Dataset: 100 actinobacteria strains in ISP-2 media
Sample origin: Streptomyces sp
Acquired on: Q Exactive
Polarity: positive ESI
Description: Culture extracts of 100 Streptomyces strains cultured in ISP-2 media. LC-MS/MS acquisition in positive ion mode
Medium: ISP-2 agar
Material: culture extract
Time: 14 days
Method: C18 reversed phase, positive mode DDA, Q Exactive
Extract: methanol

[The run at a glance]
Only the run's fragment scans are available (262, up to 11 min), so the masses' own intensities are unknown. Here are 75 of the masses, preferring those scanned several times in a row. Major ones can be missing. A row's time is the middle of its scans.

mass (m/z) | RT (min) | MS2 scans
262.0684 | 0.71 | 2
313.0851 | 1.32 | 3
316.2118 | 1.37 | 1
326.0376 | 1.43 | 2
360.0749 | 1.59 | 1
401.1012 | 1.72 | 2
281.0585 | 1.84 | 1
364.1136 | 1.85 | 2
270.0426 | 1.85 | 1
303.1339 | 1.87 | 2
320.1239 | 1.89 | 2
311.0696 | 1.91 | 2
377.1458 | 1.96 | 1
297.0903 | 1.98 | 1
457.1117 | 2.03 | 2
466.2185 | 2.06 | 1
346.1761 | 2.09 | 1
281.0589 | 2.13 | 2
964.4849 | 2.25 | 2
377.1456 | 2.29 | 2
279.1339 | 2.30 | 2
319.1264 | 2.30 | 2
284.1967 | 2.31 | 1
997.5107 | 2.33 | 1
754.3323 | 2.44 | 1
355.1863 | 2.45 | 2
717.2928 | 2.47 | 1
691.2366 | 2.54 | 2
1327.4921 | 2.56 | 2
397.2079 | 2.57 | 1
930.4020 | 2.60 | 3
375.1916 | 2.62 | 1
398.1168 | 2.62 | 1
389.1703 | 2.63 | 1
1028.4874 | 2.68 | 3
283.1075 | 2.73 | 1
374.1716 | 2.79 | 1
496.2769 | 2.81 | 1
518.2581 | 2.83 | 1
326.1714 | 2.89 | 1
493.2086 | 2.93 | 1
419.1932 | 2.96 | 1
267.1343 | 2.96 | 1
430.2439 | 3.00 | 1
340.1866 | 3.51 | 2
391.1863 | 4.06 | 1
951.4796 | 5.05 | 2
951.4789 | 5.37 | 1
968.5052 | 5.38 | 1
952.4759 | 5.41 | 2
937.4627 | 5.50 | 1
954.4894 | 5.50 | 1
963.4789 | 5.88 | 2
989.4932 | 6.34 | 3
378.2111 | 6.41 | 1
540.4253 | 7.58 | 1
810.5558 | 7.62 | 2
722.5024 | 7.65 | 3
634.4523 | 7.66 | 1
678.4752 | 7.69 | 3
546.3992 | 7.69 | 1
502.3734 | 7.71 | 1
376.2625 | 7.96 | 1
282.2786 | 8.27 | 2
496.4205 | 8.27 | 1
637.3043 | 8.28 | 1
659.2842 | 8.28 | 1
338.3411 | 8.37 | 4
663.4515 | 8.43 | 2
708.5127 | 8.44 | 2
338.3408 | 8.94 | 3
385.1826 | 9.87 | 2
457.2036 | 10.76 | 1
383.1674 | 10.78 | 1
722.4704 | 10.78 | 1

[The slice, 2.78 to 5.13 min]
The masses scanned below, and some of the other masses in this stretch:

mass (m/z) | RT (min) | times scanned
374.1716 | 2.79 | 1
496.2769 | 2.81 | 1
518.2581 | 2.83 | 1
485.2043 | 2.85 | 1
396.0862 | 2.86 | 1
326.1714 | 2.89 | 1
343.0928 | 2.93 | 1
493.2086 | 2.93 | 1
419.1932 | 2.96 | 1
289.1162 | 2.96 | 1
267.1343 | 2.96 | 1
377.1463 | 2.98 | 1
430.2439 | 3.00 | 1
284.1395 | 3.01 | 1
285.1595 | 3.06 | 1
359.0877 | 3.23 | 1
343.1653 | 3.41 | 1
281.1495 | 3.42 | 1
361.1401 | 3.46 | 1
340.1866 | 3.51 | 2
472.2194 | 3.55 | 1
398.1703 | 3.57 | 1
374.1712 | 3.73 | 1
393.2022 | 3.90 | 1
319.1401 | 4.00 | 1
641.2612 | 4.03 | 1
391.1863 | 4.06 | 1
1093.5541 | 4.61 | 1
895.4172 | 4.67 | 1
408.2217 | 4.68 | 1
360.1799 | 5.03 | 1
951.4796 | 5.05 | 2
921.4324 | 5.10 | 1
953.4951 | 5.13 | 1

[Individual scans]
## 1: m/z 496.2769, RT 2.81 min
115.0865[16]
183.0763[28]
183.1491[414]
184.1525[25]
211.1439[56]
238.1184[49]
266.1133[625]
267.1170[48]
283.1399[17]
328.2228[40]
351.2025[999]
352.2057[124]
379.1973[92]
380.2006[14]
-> C23H38N5O7+; most likely C23H37N5O7 as [M+H]+. No structure assigned. Confidence 0.99. Class: Polypeptides.
Possible structures for C23H37N5O7 [M+H]+ (probability):
15% CCC(C)C(NC(=O)C1CCCN1C(=O)CNC(=O)C1CCC(=O)N1)C(=O)NC(C(=O)O)C(C)C (in silico)
4% CC(C)CC(NC(=O)C1CCCN1C(=O)CNC(=O)C1CCC(=O)N1)C(=O)NC(C(=O)O)C(C)C (in silico)
81% other

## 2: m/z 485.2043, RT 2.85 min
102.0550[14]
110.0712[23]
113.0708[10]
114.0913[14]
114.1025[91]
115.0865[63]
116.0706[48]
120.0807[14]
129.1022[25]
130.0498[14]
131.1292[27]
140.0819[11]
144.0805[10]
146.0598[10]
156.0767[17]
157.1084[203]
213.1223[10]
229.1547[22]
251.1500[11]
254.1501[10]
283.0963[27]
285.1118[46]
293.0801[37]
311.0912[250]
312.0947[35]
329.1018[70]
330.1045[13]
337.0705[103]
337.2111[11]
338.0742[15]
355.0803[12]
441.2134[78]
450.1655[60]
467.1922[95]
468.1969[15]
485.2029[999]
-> Mass differences fit H2O to 467.1922, H2O + NH3 to 450.1655, CO2 to 441.2134. Tentative composition C24H29N4O7+. A better scan would help confirm this. Confidence 0.56.

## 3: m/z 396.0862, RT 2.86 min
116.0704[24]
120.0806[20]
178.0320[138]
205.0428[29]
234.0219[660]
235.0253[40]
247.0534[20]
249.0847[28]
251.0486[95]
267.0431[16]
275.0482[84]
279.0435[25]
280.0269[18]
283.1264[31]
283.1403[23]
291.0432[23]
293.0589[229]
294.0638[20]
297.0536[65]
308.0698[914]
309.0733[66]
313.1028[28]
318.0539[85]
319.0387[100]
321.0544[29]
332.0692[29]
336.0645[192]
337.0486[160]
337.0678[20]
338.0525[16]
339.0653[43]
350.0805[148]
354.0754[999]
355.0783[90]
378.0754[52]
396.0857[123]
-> Probably not a sample metabolite as such: iron adduct ion, FeC17H24O7+. Confidence 0.72.

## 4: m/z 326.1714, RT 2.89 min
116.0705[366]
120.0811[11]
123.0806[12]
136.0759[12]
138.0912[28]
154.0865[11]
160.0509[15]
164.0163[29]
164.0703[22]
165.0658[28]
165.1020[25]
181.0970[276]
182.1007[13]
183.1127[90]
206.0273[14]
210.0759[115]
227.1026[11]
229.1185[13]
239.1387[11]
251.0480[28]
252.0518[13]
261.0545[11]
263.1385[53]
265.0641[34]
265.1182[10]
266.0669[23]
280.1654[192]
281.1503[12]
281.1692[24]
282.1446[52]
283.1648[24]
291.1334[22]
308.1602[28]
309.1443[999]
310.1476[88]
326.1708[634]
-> C15H24N3O5+; most likely C15H23N3O5 as [M+H]+. No structure assigned. Confidence 0.75.

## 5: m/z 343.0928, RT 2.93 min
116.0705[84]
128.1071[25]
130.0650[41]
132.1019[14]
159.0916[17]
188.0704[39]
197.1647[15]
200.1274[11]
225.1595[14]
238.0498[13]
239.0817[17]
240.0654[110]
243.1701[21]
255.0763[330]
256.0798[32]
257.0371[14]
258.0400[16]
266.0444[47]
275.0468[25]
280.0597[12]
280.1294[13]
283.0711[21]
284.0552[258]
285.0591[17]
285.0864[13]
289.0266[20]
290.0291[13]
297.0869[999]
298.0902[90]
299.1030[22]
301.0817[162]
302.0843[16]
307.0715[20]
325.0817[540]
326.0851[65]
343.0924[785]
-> C17H15N2O6+; most likely C17H14N2O6 as [M+H]+. No structure assigned. Confidence 0.90.

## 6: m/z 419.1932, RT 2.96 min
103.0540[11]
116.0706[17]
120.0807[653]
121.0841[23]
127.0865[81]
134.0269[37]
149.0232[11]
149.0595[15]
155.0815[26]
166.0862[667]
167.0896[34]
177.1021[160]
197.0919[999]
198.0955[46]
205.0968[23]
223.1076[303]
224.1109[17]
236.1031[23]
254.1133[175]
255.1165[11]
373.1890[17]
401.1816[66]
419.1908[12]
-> Fragments: 197.0919 C9H13N2O3+, 166.0862 C9H12NO2+, 120.0807 C8H10N+. C20H27N4O6+; most likely C20H26N4O6 as [M+H]+. No structure assigned. Confidence 0.96.

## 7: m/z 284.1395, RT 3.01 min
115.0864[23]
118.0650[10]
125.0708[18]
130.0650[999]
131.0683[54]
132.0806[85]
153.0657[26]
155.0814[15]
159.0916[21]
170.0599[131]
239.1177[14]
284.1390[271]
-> Fragments: 170.0599 C11H8NO+, 159.0916 C10H11N2+, 153.0657 C7H9N2O2+, 132.0806 C9H10N+, 130.0650 C9H8N+, 115.0864 C5H11N2O+. cyclo(L-Trp-L-Pro), C16H17N3O2, [M+H]+, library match (level 2). SMILES O=C1NC(Cc2c[nH]c3ccccc23)C(=O)N2CCCC12. Compound class: Organic acids and derivatives > Carboxylic acids and derivatives.

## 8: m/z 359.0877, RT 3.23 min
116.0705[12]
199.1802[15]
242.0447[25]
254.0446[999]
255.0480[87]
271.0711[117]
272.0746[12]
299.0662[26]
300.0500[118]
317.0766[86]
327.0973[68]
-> Ranked ion formulas (unconfirmed): C12H20N2NaO7S+ 0.24. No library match.

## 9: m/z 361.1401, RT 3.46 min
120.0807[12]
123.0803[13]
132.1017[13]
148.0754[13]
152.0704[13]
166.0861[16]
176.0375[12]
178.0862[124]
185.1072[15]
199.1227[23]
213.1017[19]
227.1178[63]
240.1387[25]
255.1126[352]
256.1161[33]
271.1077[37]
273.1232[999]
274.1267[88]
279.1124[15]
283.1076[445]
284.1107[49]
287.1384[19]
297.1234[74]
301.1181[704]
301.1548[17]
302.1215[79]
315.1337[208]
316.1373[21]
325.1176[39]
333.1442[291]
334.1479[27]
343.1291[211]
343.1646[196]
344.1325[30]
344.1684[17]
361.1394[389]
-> C18H21N2O6+; most likely C18H20N2O6 as [M+H]+. No structure assigned. Confidence 0.96.
Possible structures for C18H20N2O6 [M+H]+ (probability):
9% CC1=C(CCC(=O)O)C(=Cc2[nH]c(C=O)c(C)c2CCC(=O)O)NC1=O (in silico)
3% Cc1c(-c2[nH]c(C=O)c(CCC(=O)O)c2C)[nH]c(C=O)c1CCC(=O)O (in silico)
3% Cc1c(C=O)[nH]c(-c2[nH]c(C=O)c(C)c2CCC(=O)O)c1CCC(=O)O (in silico)
85% other

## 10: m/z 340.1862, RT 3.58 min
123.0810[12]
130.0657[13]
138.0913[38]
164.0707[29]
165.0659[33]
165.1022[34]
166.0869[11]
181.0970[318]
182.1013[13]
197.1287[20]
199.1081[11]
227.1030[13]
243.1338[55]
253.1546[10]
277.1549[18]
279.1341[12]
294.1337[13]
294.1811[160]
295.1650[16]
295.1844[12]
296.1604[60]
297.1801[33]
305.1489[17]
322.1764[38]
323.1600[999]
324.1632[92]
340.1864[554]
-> Fragments: 323.1600 C16H23N2O5+, 296.1604 C14H22N3O4+, 294.1811 C15H24N3O3+, 181.0970 C9H13N2O2+. C16H26N3O5+; most likely C16H25N3O5 as [M+H]+. No structure assigned. Confidence 0.72.

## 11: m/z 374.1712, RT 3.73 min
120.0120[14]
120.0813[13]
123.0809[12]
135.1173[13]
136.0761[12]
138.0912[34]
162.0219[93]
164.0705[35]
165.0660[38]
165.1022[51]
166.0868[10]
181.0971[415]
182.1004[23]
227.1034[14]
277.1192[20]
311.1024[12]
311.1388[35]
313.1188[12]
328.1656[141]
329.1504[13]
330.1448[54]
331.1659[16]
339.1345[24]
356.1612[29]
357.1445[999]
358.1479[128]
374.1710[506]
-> The ion is C19H24N3O5+. Confidence 0.98.

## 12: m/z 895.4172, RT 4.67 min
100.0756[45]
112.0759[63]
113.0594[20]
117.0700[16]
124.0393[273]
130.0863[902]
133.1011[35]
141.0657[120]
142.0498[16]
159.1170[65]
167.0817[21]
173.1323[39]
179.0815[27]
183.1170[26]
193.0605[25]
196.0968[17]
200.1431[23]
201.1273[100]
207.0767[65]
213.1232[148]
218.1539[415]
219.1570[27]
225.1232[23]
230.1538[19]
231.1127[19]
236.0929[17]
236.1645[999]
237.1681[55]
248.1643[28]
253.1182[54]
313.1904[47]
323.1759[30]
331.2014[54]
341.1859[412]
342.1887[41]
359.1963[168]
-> Small ions: 159.1170 C12H15+, 141.0657 C6H9N2O2+, 130.0863 C6H12NO2+, 124.0393 C6H6NO2+, 112.0759 C6H10NO+. No confident formula. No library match.

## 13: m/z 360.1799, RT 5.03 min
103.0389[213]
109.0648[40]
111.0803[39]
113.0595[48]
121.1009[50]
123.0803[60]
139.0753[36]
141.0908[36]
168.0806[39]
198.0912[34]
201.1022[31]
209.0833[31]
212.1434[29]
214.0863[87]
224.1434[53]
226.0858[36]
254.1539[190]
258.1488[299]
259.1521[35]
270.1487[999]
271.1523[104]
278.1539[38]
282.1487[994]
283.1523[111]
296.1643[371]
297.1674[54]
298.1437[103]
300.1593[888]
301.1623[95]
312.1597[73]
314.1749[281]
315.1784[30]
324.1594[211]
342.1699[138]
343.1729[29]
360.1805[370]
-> C20H26NO5+; most likely C20H25NO5 as [M+H]+. No structure assigned. Confidence 0.78.

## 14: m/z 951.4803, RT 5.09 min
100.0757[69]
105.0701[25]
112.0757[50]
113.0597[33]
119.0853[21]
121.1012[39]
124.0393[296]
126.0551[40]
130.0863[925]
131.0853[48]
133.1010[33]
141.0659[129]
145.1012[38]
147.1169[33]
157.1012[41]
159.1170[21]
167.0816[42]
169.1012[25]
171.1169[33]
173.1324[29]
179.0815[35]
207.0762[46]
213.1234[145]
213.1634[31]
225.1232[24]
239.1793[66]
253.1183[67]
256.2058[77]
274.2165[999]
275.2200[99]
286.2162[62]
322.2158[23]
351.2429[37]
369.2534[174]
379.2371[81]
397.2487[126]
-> Small ions: 141.0659 C6H9N2O2+, 124.0393 C6H6NO2+. No confident formula. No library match.

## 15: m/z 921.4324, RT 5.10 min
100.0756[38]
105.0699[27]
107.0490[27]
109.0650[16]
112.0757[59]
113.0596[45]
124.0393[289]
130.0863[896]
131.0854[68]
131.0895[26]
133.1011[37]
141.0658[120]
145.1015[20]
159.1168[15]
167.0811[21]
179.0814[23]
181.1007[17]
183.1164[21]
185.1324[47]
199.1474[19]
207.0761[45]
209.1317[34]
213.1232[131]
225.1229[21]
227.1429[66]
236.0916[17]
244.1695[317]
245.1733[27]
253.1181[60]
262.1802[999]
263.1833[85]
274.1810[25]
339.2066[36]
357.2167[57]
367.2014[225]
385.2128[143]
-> Fragments: 244.1695 C16H22NO+, 141.0658 C6H9N2O2+, 130.0863 C6H12NO2+, 124.0393 C6H6NO2+. Tentative composition C49H61N8O8S+. Confidence 0.57.
Possible structures for C49H60N8O8S [M+H]+ (probability):
15% CCC(C)C(NC(=O)OC)C(=O)N1CCCC1C1=NS(=O)(=O)c2cc(-c3ccc(-c4ccc5nc(C6CCCN6C(=O)C(NC(=O)OC)C(C)C)[nH]c5c4)c4c3CC3CCCC43)ccc2N1
4% CCC(C)C(NC(=O)OC)C(=O)N1CCCC1C1=NS(=O)(=O)c2ccc(-c3ccc(-c4ccc5nc(C6CCCN6C(=O)C(NC(=O)OC)C(C)C)[nH]c5c4)c4c3CC3CCCC43)cc2N1
81% other

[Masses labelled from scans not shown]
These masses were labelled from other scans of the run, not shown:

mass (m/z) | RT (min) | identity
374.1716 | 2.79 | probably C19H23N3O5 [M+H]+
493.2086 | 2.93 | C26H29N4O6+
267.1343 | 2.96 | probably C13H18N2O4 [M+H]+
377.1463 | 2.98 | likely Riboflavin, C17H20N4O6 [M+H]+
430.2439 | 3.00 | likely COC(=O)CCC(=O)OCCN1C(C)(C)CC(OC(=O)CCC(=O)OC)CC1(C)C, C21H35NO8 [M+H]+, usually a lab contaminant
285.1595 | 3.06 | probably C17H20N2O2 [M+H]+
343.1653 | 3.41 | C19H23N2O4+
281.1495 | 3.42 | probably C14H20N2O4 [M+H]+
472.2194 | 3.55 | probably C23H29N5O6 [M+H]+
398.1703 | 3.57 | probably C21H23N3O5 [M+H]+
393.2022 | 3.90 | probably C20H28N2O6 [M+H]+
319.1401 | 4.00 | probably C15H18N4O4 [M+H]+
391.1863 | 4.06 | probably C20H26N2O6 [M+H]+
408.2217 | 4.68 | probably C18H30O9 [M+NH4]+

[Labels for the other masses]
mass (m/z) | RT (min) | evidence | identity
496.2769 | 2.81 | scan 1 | probably C23H37N5O7 [M+H]+
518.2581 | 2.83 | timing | probably [M+Na]+ of the molecule that gives 496.2769 (C23H37N5O7)
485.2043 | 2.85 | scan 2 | tentatively C24H29N4O7+
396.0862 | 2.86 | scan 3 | probably an iron adduct ion
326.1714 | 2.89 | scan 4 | probably C15H23N3O5 [M+H]+
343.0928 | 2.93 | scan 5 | probably C17H14N2O6 [M+H]+
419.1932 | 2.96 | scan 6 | probably C20H26N4O6 [M+H]+
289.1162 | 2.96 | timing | probably [M+Na]+ of the molecule that gives 267.1343 (C13H18N2O4)
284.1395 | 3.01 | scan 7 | putatively cyclo(L-Trp-L-Pro), C16H17N3O2 [M+H]+
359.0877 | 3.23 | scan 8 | unlabelled
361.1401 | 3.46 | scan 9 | probably C18H20N2O6 [M+H]+
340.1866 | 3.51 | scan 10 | probably C16H25N3O5 [M+H]+
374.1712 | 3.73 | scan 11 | C19H24N3O5+
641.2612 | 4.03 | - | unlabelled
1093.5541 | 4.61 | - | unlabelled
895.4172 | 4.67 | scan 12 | unlabelled
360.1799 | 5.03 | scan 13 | probably C20H25NO5 [M+H]+
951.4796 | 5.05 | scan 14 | unlabelled
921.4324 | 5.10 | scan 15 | tentatively C49H61N8O8S+
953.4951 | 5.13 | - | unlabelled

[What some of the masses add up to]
- At 2.81 min, 2 masses probably come from one molecule, C23H37N5O7: 496.2769 [M+H]+ and 518.2581 [M+Na]+.
- At 2.96 min, 2 masses probably come from one molecule, C13H18N2O4: 267.1343 [M+H]+ and 289.1162 [M+Na]+.